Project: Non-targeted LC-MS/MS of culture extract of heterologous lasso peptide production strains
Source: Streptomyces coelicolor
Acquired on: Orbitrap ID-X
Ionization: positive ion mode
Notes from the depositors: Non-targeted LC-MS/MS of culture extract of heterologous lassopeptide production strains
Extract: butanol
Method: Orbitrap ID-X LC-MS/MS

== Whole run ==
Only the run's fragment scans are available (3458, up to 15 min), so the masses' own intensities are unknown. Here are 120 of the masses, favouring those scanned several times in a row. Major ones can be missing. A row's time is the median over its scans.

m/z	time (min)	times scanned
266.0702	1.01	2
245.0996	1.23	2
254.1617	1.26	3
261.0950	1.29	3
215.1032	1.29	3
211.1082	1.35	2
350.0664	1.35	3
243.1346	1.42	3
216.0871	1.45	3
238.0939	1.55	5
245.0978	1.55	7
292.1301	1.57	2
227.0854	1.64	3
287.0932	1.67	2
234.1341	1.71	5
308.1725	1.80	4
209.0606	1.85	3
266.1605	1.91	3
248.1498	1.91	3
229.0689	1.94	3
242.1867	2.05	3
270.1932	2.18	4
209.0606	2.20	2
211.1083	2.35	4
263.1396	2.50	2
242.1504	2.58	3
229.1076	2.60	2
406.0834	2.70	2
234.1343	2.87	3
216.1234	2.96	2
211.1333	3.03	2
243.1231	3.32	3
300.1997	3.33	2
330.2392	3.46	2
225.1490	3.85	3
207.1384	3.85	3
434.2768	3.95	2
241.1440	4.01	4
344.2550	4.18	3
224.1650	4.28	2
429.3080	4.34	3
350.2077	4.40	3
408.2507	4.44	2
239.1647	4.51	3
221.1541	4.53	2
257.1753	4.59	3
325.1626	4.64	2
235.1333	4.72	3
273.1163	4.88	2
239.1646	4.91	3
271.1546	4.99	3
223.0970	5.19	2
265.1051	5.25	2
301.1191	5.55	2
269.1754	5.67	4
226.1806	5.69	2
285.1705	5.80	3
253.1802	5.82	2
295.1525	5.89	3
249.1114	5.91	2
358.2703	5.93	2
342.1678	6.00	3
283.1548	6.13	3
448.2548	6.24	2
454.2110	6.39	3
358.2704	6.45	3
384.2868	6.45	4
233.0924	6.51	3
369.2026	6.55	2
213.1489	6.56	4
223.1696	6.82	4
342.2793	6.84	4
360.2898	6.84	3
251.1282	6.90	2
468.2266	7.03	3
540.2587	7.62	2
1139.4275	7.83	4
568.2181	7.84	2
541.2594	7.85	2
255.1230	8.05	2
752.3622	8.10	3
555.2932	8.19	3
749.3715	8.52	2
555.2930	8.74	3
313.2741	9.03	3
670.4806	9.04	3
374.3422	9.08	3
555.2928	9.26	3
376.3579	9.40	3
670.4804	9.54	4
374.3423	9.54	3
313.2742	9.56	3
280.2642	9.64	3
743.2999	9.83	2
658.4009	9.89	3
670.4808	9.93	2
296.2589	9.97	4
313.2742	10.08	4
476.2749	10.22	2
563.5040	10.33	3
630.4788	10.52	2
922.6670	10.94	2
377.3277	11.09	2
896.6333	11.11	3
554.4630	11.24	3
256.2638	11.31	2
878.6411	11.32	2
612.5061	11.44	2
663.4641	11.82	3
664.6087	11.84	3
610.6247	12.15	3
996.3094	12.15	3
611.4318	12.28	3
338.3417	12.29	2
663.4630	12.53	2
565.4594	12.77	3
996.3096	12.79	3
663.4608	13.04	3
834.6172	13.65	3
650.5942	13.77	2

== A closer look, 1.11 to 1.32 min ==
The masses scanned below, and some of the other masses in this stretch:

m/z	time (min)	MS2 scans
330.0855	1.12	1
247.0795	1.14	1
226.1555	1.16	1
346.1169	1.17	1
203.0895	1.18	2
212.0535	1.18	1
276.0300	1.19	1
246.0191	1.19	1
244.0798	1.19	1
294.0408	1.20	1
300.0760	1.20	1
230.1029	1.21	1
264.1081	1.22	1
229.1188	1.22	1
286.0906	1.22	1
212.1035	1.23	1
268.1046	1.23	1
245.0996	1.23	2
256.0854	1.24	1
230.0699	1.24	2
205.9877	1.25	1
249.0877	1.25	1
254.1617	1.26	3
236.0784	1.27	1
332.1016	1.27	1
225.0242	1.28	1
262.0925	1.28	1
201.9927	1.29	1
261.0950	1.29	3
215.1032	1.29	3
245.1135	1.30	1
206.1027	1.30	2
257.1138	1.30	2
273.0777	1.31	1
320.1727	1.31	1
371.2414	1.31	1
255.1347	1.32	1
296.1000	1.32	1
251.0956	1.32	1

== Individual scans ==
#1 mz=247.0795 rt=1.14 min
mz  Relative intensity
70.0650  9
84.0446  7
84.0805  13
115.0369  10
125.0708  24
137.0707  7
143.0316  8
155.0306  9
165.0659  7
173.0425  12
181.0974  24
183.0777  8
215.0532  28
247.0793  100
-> Neutral losses: CH4O to 215.0532, C5H8O4 to 115.0369. Small ions: 137.0707 C7H9N2O+, 125.0708 C6H9N2O+, 84.0805 C5H10N+, 84.0446 C4H6NO+, 70.0650 C4H8N+. Commonly read as 84.0805 (lysine or pipecolate immonium), 84.0446 (glutamate or glutamine fragment), 70.0650 (proline immonium), though other structures fit. Formula: undetermined. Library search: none.

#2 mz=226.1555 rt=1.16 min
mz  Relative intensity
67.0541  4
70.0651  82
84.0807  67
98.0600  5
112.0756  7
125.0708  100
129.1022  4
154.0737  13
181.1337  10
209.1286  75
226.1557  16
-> C11H20N3O2+; most likely C11H19N3O2 as [M+H]+. No structure assigned. Likely class: Carboxylic acids and derivatives.
Peak formulas, by exact mass:
- 70.0651: C4H8N+
- 84.0807: C5H10N+
- 98.0600: C5H8NO+
- 112.0756: C6H10NO+
- 125.0708: C6H9N2O+
- 154.0737: C7H10N2O2+•
- 181.1337: C10H17N2O+
- 209.1286: C11H17N2O2+
- 226.1557: C11H20N3O2+ precursor

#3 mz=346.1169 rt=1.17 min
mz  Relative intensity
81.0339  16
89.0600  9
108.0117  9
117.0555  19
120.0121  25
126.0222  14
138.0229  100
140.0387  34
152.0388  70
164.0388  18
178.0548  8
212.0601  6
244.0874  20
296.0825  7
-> Small ions: 89.0600 C4H9O2+, 81.0339 C5H5O+. Formula: undetermined. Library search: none.

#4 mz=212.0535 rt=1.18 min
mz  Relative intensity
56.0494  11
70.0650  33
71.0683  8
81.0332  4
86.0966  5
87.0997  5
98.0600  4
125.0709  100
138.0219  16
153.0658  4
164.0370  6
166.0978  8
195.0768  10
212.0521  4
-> Small ions: 70.0650 C4H8N+, 56.0494 C3H6N+. Commonly read as 70.0650 (proline immonium), though other structures fit. Formula: undetermined. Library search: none.

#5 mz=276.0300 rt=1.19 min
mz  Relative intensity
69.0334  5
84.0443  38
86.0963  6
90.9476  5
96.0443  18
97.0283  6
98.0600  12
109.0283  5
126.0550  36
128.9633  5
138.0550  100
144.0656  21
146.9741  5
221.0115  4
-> Small ions: 144.0656 C6H10NO3+, 138.0550 C7H8NO2+, 126.0550 C6H8NO2+, 109.0283 C6H5O2+, 98.0600 C5H8NO+, 97.0283 C5H5O2+, 96.0443 C5H6NO+, 84.0443 C4H6NO+. Commonly read as 84.0443 (glutamate or glutamine fragment), though other structures fit. Formula candidates: C11H11NNaO4S+ 0.11. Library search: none.

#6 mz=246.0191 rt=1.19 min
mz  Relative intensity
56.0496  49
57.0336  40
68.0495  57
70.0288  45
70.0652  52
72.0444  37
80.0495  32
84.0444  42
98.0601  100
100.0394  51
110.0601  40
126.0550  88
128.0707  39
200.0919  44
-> Small ions: 126.0550 C6H8NO2+, 110.0601 C6H8NO+, 100.0394 C4H6NO2+, 98.0601 C5H8NO+, 84.0444 C4H6NO+, 80.0495 C5H6N+, 72.0444 C3H6NO+, 70.0288 C3H4NO+, 68.0495 C4H6N+, 57.0336 C3H5O+, 56.0496 C3H6N+. Commonly read as 84.0444 (glutamate or glutamine fragment), though other structures fit. Formula candidates: C7H8N3O5S+ 0.08. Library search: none.

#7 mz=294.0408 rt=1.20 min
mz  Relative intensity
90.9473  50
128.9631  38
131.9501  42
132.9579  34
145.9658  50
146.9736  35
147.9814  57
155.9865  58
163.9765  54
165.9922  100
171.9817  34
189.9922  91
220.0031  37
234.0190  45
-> Reads as inorganic or metal-containing ion.

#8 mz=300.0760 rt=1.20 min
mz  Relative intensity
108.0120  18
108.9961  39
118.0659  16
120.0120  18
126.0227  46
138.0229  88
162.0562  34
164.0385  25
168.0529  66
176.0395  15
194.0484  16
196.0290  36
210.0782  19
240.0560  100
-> Neutral losses: C6H10O5 to 138.0229, C6H12O6 to 120.0120. Formula: undetermined. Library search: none.

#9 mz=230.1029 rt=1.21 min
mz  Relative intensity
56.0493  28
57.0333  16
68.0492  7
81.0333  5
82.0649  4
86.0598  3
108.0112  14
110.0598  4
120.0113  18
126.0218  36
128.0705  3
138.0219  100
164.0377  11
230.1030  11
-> Tentative composition C10H16NO5+. This ion alone may not settle the call. Much of the strong signal is not assigned to this ion.

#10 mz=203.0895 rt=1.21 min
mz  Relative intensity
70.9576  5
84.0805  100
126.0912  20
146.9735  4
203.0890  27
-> Small ions: 126.0912 C7H12NO+, 84.0805 C5H10N+. Commonly read as 84.0805 (lysine or pipecolate immonium), though other structures fit. Formula: undetermined. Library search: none.

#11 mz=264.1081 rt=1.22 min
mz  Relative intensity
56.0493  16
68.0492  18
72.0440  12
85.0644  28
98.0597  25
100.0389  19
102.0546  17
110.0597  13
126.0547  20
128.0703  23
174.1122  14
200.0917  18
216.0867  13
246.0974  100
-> C10H18NO7+; most likely C10H17NO7 as [M+H]+. No structure assigned.
Peak formulas, by exact mass:
- 56.0493: C3H6N+
- 68.0492: C4H6N+
- 72.0440: C3H6NO+
- 85.0644: C5H9O+
- 98.0597: C5H8NO+
- 100.0389: C4H6NO2+
- 102.0546: C4H8NO2+
- 110.0597: C6H8NO+
- 126.0547: C6H8NO2+
- 128.0703: C6H10NO2+
- 174.1122: C8H16NO3+
- 200.0917: C9H14NO4+
- 216.0867: C9H14NO5+
- 246.0974: C10H16NO6+
Candidates for C10H17NO7 [M+H]+, with the chance of each:
- OCC1OC2ON3CC(O)C(O)C3C2C(O)C1O (0.19)
- O=C(NCCO)C1OCOC2C(CO)OCOC12 (0.12)
- CC(O)C(NC(CCCC(=O)O)C(=O)O)C(=O)O (0.06)
- something else (0.63)

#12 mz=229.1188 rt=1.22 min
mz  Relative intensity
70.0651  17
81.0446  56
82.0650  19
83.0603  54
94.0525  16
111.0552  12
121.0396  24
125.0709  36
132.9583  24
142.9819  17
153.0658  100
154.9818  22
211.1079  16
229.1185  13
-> C10H17N2O4+; most likely C10H16N2O4 as [M+H]+. No structure assigned.
Peak formulas, by exact mass:
- 70.0651: C4H8N+
- 81.0446: C4H5N2+
- 82.0650: C5H8N+
- 83.0603: C4H7N2+
- 94.0525: C5H6N2+•
- 111.0552: C5H7N2O+
- 121.0396: C6H5N2O+
- 125.0709: C6H9N2O+
- 153.0658: C7H9N2O2+
- 211.1079: C10H15N2O3+
- 229.1185: C10H17N2O4+ precursor

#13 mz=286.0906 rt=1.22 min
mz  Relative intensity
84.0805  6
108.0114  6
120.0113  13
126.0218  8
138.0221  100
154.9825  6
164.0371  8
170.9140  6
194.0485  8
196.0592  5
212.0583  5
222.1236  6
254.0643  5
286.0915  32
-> Elutes with scan 11, and together they fit one molecule, C10H17NO7, as [M+H]+ there and [M+Na]+ here. The ion is then C10H17NNaO7+.

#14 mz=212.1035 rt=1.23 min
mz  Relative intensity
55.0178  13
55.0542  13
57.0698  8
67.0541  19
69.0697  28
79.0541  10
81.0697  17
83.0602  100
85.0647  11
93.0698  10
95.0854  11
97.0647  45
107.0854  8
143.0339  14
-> C9H14N3O3+; most likely C9H13N3O3 as [M+H]+. No structure assigned.
Peak formulas, by exact mass:
- 55.0178: C3H3O+
- 55.0542: C4H7+
- 57.0698: C4H9+
- 67.0541: C5H7+
- 69.0697: C5H9+
- 79.0541: C6H7+
- 81.0697: C6H9+
- 83.0602: C4H7N2+
- 93.0698: C7H9+
- 95.0854: C7H11+
- 97.0647: C6H9O+
- 107.0854: C8H11+

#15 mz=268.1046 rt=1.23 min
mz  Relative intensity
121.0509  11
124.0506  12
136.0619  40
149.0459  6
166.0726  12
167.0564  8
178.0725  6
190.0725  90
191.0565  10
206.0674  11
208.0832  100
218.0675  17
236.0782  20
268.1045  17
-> C10H14N5O4+; most likely C10H13N5O4 as [M+H]+. No structure assigned.
Peak formulas, by exact mass:
- 121.0509: C5H5N4+
- 124.0506: C5H6N3O+
- 136.0619: C5H6N5+
- 149.0459: C6H5N4O+
- 166.0726: C6H8N5O+
- 167.0564: C6H7N4O2+
- 178.0725: C7H8N5O+
- 190.0725: C8H8N5O+
- 191.0565: C8H7N4O2+
- 206.0674: C8H8N5O2+
- 208.0832: C8H10N5O2+
- 218.0675: C9H8N5O2+
- 236.0782: C9H10N5O3+
- 268.1045: C10H14N5O4+ precursor

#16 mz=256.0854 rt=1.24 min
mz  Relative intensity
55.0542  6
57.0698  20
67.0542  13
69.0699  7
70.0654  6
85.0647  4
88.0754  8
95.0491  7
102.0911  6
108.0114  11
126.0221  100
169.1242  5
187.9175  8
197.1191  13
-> Tentatively CC(C)(CO)C(O)C(=O)NCCS(=O)(=O)O (C8H17NO6S, [M+H]+). Likely class: Fatty Acyls.
Peak formulas, by exact mass:
- 55.0542: C4H7+
- 57.0698: C4H9+
- 67.0542: C5H7+
- 69.0699: C5H9+
- 70.0654: C4H8N+
- 85.0647: C5H9O+
- 88.0754: C4H10NO+
- 95.0491: C6H7O+
- 102.0911: C5H12NO+
- 108.0114: C2H6NO2S+
- 126.0221: C2H8NO3S+
Candidates for C8H17NO6S [M+H]+, with the chance of each:
- CC(C)(CO)C(O)C(=O)NCCS(=O)(=O)O (0.69)
- something else (0.31)

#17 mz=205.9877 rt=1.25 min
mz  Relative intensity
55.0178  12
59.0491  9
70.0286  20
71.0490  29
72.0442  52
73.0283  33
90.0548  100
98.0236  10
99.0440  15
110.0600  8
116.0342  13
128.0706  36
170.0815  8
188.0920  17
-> Reads as inorganic or metal-containing ion. This scan alone may not settle the call.

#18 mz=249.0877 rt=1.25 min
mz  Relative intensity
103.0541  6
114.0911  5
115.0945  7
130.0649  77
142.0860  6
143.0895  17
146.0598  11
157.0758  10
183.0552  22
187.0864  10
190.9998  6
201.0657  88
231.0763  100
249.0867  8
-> C12H13N2O4+; most likely C12H12N2O4 as [M+H]+. No structure assigned.
Peak formulas, by exact mass:
- 103.0541: C8H7+
- 130.0649: C9H8N+
- 146.0598: C9H8NO+
- 157.0758: C10H9N2+
- 183.0552: C11H7N2O+
- 187.0864: C11H11N2O+
- 201.0657: C11H9N2O2+
- 231.0763: C12H11N2O3+
- 249.0867: C12H13N2O4+ precursor

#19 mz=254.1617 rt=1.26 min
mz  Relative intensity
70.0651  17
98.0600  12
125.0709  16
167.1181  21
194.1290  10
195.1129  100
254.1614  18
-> The ion is C11H20N5O2+. Likely class: Carboxylic acids and derivatives.
Peak formulas, by exact mass:
- 70.0651: C4H8N+
- 98.0600: C5H8NO+
- 125.0709: C6H9N2O+
- 167.1181: C9H15N2O+
- 194.1290: C10H16N3O+
- 195.1129: C10H15N2O2+
- 254.1614: C11H20N5O2+ precursor

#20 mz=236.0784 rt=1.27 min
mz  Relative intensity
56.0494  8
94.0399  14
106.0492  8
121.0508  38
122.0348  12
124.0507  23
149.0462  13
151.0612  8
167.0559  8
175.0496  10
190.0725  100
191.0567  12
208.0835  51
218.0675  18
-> The ion is C9H10N5O3+. Likely class: Pteridines and derivatives.
Peak formulas, by exact mass:
- 56.0494: C3H6N+
- 94.0399: C4H4N3+
- 121.0508: C5H5N4+
- 122.0348: C5H4N3O+
- 124.0507: C5H6N3O+
- 149.0462: C6H5N4O+
- 151.0612: C6H7N4O+
- 167.0559: C6H7N4O2+
- 190.0725: C8H8N5O+
- 191.0567: C8H7N4O2+
- 208.0835: C8H10N5O2+
- 218.0675: C9H8N5O2+

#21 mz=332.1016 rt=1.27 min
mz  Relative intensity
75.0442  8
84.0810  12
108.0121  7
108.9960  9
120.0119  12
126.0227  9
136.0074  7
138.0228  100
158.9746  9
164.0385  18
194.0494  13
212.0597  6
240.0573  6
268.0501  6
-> Small ions: 84.0810 C5H10N+, 75.0442 C3H7O2+. Formula candidates: C10H24NO7P2+ 0.20. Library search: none.

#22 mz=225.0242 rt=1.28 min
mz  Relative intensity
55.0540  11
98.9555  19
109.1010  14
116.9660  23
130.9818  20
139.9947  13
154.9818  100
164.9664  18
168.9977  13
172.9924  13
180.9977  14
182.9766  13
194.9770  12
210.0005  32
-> Neutral losses: C3H6 to 182.9766. Formula candidates: C6H9O9+ 0.63. If right, neutral C6H8O9, [M+H]+. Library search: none.

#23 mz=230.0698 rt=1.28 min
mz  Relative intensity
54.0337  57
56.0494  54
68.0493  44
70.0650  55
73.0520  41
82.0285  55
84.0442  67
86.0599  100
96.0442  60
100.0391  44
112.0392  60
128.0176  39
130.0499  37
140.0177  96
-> C6H16NO6S+; most likely C6H15NO6S as [M+H]+. No structure assigned. Likely class: Organic sulfonic acids and derivatives. This scan alone may not settle the call.
Peak formulas, by exact mass:
- 54.0337: C3H4N+
- 56.0494: C3H6N+
- 68.0493: C4H6N+
- 70.0650: C4H8N+
- 82.0285: C4H4NO+
- 84.0442: C4H6NO+
- 86.0599: C4H8NO+
- 96.0442: C5H6NO+
- 100.0391: C4H6NO2+
- 112.0392: C5H6NO2+
- 130.0499: C5H8NO3+
Candidates for C6H15NO6S [M+H]+, with the chance of each:
- TES, O=S(=O)(O)CCNC(CO)(CO)CO (0.22)
- something else (0.78)

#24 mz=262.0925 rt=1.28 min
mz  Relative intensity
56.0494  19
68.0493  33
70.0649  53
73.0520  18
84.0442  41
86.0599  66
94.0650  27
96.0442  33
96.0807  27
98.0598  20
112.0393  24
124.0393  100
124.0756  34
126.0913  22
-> Tentative composition C10H16NO7+.
Peak formulas, by exact mass:
- 56.0494: C3H6N+
- 68.0493: C4H6N+
- 70.0649: C4H8N+
- 84.0442: C4H6NO+
- 86.0599: C4H8NO+
- 94.0650: C6H8N+
- 96.0442: C5H6NO+
- 96.0807: C6H10N+
- 98.0598: C5H8NO+
- 112.0393: C5H6NO2+
- 124.0393: C6H6NO2+
- 124.0756: C7H10NO+
- 126.0913: C7H12NO+

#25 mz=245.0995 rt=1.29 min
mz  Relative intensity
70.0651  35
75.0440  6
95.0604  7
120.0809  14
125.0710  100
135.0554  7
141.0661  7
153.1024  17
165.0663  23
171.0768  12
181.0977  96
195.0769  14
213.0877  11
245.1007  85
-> Small ions: 171.0768 C7H11N2O3+, 153.1024 C8H13N2O+, 141.0661 C6H9N2O2+, 125.0710 C6H9N2O+, 120.0809 C8H10N+, 95.0604 C5H7N2+, 75.0440 C3H7O2+, 70.0651 C4H8N+. Commonly read as 70.0651 (proline immonium), though other structures fit. Formula: undetermined. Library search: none.

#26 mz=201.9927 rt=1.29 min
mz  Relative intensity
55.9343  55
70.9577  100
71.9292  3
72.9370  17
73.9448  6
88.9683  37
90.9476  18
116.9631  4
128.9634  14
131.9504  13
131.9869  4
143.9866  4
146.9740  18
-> Reads as inorganic or metal-containing ion.

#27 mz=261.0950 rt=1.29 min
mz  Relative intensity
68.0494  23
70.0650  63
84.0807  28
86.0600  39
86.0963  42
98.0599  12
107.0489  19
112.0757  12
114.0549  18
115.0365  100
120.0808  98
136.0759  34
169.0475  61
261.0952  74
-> Neutral losses: C6H10O4 to 115.0365. Small ions: 136.0759 C8H10NO+, 114.0549 C5H8NO2+, 112.0757 C6H10NO+, 107.0489 C7H7O+, 98.0599 C5H8NO+, 86.0963 C5H12N+, 86.0600 C4H8NO+, 84.0807 C5H10N+, 70.0650 C4H8N+, 68.0494 C4H6N+. Commonly read as 136.0759 (tyrosine immonium), 86.0963 (leucine or isoleucine immonium), 84.0807 (lysine or pipecolate immonium), though other structures fit. Formula: undetermined. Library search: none.

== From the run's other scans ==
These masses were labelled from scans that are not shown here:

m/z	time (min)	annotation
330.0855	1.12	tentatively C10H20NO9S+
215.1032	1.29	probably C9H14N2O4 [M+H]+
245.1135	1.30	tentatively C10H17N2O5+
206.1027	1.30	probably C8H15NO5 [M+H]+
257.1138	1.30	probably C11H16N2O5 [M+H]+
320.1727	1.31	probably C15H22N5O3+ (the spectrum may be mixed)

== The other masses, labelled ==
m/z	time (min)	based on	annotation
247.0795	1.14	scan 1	unknown
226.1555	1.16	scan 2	probably C11H19N3O2 [M+H]+
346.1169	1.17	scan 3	unknown
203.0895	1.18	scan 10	unknown
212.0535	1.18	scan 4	unknown
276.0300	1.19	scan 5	unknown
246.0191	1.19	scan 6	unknown
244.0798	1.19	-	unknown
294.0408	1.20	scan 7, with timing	probably [M+K]+ of the molecule that gives 256.0854 (tentatively CC(C)(CO)C(O)C(=O)NCCS(=O)(=O)O)
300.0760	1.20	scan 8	unknown
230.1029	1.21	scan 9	tentatively C10H16NO5+ (the spectrum may be mixed)
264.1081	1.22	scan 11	probably C10H17NO7 [M+H]+
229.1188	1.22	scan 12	probably C10H16N2O4 [M+H]+
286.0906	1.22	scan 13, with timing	probably [M+Na]+ of the molecule that gives 264.1081 (C10H17NO7)
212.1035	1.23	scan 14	probably C9H13N3O3 [M+H]+
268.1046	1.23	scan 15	probably C10H13N5O4 [M+H]+
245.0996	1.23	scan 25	unknown
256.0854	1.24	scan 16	tentatively CC(C)(CO)C(O)C(=O)NCCS(=O)(=O)O, C8H17NO6S [M+H]+
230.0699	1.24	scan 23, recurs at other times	probably C6H15NO6S [M+H]+ (perhaps background, or a peak's tail)
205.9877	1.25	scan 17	probably an inorganic or metal-containing ion
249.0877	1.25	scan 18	probably C12H12N2O4 [M+H]+
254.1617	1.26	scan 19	C11H20N5O2+
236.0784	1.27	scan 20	C9H10N5O3+
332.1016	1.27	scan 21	unknown
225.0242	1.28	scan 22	unknown
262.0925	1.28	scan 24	tentatively C10H16NO7+
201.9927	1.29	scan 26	probably an inorganic or metal-containing ion
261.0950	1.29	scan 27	unknown
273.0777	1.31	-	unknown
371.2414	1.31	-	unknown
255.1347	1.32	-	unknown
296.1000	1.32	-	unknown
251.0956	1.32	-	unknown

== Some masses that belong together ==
- At 1.22 min, 2 masses probably come from one molecule, C10H17NO7: 264.1081 [M+H]+ and 286.0906 [M+Na]+.
- At 1.24 min, 2 masses probably come from one molecule, tentatively CC(C)(CO)C(O)C(=O)NCCS(=O)(=O)O (C8H17NO6S): 256.0854 [M+H]+ and 294.0408 [M+K]+.